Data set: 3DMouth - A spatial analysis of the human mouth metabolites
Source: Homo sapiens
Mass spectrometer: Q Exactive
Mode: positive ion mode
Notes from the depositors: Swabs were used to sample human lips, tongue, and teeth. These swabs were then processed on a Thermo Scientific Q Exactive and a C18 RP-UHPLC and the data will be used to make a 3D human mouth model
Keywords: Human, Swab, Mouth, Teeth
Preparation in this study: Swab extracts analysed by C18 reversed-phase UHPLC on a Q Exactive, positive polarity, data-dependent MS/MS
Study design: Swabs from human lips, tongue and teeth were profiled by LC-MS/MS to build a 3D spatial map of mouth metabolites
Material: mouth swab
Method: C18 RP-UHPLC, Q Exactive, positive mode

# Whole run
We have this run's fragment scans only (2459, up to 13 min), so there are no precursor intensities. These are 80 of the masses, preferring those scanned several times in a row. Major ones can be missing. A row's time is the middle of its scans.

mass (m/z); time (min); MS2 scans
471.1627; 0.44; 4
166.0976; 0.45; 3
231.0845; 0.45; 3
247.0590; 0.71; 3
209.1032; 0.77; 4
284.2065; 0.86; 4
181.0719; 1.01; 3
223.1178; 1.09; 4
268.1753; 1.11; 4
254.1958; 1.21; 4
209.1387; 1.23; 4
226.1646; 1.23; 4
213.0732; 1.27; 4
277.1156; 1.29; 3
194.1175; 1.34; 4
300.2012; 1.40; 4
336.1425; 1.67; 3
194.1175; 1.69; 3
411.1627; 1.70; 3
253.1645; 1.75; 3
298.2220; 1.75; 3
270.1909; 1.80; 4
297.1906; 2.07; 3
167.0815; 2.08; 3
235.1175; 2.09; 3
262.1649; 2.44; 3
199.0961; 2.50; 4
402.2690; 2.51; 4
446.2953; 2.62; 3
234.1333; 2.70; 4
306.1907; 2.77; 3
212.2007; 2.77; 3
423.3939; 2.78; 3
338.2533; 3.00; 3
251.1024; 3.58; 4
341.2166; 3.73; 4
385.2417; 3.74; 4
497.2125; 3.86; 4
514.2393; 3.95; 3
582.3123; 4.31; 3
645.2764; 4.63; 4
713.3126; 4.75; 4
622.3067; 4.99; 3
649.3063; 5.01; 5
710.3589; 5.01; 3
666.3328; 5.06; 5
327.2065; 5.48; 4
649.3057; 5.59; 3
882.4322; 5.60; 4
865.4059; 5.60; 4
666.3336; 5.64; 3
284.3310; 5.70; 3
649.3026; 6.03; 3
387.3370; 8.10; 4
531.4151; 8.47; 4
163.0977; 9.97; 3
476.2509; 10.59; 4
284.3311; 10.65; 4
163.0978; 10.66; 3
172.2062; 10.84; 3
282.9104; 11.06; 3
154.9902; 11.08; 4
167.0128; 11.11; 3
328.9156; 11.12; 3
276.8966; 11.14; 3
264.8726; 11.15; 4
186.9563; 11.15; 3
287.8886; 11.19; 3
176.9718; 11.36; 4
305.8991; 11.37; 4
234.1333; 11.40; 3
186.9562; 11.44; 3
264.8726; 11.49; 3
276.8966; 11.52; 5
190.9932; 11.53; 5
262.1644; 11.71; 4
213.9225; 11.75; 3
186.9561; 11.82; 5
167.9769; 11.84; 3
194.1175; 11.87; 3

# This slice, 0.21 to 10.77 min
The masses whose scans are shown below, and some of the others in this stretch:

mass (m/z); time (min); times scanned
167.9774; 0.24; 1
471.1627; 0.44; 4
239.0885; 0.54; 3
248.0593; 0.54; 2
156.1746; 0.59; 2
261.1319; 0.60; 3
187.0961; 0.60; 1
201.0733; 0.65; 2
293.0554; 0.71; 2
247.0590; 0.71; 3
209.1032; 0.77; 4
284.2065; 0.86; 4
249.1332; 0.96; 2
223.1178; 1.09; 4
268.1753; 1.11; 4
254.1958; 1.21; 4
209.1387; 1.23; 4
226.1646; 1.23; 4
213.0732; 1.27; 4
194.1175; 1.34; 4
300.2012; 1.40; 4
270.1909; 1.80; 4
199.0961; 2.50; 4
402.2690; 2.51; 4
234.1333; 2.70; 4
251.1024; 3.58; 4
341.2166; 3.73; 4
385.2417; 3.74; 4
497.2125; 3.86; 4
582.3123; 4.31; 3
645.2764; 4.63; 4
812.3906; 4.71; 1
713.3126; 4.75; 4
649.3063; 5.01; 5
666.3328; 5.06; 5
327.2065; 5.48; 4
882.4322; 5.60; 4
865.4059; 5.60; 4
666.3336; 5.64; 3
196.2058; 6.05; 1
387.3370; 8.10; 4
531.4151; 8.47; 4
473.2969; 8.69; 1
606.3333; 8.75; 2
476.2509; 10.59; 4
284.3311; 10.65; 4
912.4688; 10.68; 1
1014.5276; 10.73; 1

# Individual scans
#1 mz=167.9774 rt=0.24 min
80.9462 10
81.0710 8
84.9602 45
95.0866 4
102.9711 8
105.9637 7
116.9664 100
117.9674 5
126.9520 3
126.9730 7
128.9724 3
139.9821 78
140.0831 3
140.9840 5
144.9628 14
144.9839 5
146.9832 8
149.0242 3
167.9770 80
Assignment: Reads as inorganic or metal-containing ion. Estimated probability 0.80.

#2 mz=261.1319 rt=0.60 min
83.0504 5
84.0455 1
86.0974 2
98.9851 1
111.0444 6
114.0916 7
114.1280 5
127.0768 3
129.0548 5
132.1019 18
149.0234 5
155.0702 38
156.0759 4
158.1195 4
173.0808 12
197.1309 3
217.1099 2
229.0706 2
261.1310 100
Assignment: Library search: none. No formula scored well. Small ions: 129.0548 C6H9O3+, 114.1280 C7H16N+, 114.0916 C6H12NO+, 111.0444 C6H7O2+.

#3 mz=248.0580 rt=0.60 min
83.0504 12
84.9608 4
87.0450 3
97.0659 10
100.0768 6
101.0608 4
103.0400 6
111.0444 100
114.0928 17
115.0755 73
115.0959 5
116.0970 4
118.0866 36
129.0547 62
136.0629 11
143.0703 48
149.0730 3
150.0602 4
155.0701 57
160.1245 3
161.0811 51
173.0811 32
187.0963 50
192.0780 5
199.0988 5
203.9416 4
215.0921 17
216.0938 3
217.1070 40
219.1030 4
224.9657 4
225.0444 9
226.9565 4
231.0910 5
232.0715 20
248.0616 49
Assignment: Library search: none. Tentative formulas, best first: C9H14NO5S+ 0.37. Small ions: 143.0703 C7H11O3+, 129.0547 C6H9O3+, 118.0866 C5H12NO2+, 115.0755 C6H11O2+, 111.0444 C6H7O2+.

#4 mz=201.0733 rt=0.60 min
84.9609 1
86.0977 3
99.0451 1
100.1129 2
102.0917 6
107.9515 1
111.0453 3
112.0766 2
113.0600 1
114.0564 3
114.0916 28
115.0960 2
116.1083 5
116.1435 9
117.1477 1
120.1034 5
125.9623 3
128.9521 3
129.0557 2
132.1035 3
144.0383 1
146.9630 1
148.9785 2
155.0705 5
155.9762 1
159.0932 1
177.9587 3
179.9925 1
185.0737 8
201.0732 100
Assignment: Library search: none. No formula scored well.

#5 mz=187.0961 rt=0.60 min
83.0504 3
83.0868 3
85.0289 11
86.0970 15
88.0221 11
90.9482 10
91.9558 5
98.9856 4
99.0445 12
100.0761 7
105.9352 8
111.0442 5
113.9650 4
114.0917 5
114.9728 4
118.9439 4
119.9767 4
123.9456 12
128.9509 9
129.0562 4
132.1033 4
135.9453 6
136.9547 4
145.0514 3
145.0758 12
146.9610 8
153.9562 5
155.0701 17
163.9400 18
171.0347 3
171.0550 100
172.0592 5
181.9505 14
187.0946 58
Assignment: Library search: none. No formula scored well. Small ions: 145.0758 C9H9N2+, 111.0442 C6H7O2+, 99.0445 C5H7O2+, 85.0289 C4H5O2+.

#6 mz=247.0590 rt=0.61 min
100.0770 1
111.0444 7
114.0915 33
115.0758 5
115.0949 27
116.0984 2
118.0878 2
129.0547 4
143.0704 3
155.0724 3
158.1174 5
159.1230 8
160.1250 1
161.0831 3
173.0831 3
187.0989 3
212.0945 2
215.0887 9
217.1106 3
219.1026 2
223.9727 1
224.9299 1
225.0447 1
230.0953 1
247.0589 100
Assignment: Ion formula probably C9H12KN4O2+. This ion alone may not settle the call.

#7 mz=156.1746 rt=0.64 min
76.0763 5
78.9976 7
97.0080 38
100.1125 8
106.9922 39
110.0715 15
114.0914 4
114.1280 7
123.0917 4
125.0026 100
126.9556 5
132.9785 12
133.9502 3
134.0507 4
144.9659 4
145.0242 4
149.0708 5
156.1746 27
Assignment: Composition C10H22N+; not identified further. Some main peaks are unassigned, so the spectrum may be mixed.

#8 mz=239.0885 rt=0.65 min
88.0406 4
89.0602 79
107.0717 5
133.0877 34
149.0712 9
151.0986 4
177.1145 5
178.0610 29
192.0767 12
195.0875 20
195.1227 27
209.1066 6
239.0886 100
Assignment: [M+Na]+ of C10H16O5; best candidate, uncertain: Lactone G (AA-DEG), O=C1CCCCC(=O)OCCOCCO1. This ion alone may not settle the call. Estimated probability 0.70.
Fragment ions:
- 89.0602 C4H9O2+
- 239.0886 C10H16NaO5+ precursor

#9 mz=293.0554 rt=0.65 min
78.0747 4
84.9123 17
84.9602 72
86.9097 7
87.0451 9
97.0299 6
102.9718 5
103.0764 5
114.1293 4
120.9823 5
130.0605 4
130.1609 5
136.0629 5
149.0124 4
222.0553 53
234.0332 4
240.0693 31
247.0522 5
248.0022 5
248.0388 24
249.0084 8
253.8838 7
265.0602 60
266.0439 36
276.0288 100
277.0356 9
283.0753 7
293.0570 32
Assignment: Probably not a sample metabolite as such: iron adduct ion, FeC10H18N2O3Na+. Estimated probability 0.80.

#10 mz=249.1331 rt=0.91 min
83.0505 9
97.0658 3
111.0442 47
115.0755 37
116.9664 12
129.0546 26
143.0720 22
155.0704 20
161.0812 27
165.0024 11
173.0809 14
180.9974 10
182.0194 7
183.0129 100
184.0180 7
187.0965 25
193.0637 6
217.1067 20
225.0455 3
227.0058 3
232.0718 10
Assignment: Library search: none. No formula scored well. Mass differences fit CH4O to 217.1067. Small ions: 161.0812 C7H13O4+, 129.0546 C6H9O3+, 115.0755 C6H11O2+.

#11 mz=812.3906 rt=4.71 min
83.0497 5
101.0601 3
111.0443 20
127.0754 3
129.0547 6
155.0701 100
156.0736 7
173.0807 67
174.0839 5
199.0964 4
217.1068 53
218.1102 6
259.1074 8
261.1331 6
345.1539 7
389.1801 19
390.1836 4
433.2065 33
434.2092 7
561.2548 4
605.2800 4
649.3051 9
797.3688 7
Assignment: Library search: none. No formula scored well. Small ions: 129.0547 C6H9O3+, 111.0443 C6H7O2+.

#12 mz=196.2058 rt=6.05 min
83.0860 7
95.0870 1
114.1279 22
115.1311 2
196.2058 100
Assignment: Likely N,N-Dicyclohexylmethylamine, CN(C1CCCCC1)C1CCCCC1 (C13H25N, [M+H]+). Estimated probability 0.88. Class: Organonitrogen compounds.
Fragment ions:
- 83.0860 C6H11+ from *C1CCCCC1
- 114.1279 C7H16N+ from *N(C)C1CCCCC1
- 196.2058 C13H26N+ precursor
Ranked candidates for C13H25N [M+H]+:
- N,N-Dicyclohexylmethylamine, CN(C1CCCCC1)C1CCCCC1: 88%
- N-hept-6-enylcyclohexanamine, C=CCCCCCNC1CCCCC1: 5%
- other: 7%

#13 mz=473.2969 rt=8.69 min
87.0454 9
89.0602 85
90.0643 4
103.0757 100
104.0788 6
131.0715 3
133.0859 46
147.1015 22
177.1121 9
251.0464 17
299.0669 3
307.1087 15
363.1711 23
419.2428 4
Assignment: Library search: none. No formula scored well. Small ions: 103.0757 C5H11O2+, 89.0602 C4H9O2+. Possible markers: 89.0602 (polyethylene glycol unit).

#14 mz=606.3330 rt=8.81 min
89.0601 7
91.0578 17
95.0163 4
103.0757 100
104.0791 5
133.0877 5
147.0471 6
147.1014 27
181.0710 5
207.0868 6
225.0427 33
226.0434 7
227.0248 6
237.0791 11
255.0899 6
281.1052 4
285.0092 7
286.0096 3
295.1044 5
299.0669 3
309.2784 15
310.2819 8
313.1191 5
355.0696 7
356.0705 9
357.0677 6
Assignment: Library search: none. No formula scored well. Small ions: 103.0757 C5H11O2+, 89.0601 C4H9O2+.

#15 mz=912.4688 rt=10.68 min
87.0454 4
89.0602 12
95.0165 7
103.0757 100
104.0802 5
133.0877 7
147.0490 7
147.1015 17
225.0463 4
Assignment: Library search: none. No formula scored well. Small ions: 103.0757 C5H11O2+, 89.0602 C4H9O2+.

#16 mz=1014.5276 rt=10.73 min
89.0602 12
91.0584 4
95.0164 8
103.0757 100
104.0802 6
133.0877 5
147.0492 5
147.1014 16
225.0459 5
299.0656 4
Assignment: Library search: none. No formula scored well. Small ions: 103.0757 C5H11O2+, 89.0602 C4H9O2+.

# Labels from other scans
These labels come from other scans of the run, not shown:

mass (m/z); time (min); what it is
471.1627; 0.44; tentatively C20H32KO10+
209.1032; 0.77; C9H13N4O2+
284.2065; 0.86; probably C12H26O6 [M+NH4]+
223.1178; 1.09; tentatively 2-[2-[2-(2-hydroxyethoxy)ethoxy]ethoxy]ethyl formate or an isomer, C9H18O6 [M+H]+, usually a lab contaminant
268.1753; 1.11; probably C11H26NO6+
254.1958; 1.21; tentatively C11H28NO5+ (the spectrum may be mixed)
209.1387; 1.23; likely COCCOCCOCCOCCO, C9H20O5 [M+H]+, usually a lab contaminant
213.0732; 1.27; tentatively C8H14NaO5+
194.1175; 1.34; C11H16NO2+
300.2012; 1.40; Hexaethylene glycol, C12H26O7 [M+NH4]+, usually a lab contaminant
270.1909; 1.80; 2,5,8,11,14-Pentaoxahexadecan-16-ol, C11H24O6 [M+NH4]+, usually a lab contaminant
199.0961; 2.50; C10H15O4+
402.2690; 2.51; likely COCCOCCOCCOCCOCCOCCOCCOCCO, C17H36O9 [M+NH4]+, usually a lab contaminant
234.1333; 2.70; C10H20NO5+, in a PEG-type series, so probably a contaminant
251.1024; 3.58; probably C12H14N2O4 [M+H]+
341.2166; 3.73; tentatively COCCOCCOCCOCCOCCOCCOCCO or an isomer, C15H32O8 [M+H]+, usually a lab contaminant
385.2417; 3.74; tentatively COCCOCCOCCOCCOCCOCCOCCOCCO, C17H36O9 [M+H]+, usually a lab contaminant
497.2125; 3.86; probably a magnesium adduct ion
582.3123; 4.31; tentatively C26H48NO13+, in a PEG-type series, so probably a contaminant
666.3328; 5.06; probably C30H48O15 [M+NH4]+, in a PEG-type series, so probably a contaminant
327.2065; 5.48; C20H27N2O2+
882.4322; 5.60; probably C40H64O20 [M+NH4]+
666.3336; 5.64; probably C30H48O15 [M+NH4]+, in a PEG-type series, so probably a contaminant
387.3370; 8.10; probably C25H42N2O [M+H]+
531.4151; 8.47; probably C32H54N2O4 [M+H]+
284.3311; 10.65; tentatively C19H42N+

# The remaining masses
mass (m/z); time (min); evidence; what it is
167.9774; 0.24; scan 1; probably an inorganic or metal-containing ion
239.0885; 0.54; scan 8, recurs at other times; tentatively Lactone G (AA-DEG), C10H16O5 [M+Na]+, usually a lab contaminant (perhaps background, or a peak's tail)
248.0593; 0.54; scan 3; unlabelled
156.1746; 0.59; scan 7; probably C10H22N+ (the spectrum may be mixed)
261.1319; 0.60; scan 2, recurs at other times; unlabelled (perhaps background, or a peak's tail)
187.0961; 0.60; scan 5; unlabelled
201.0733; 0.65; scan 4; unlabelled
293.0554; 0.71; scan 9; probably an iron adduct ion
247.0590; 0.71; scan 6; tentatively C9H12KN4O2+
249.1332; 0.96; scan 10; unlabelled
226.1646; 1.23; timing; probably [M+NH4]+ of the molecule that gives 209.1387 (likely COCCOCCOCCOCCO), usually a lab contaminant
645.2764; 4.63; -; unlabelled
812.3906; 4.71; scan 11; unlabelled
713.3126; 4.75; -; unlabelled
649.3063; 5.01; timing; probably [M+H]+ of the molecule that gives 666.3328 (C30H48O15), in a PEG-type series, so probably a contaminant
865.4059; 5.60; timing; probably [M+H]+ of the molecule that gives 882.4322 (C40H64O20)
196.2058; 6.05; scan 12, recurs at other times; likely N,N-Dicyclohexylmethylamine, C13H25N [M+H]+, usually a lab contaminant (perhaps background, or a peak's tail)
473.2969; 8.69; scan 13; unlabelled
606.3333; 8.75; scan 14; unlabelled
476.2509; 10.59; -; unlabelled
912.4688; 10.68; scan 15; unlabelled
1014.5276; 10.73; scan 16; unlabelled

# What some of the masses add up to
- At 1.23 min, 2 masses probably come from one molecule, likely COCCOCCOCCOCCO (C9H20O5), usually a lab contaminant: 209.1387 [M+H]+ and 226.1646 [M+NH4]+.
- At 5.06 min, 2 masses probably come from one molecule, C30H48O15, in a PEG-type series, so probably a contaminant: 666.3328 [M+NH4]+ and 649.3063 [M+H]+.
- At 5.60 min, 2 masses probably come from one molecule, C40H64O20: 882.4322 [M+NH4]+ and 865.4059 [M+H]+.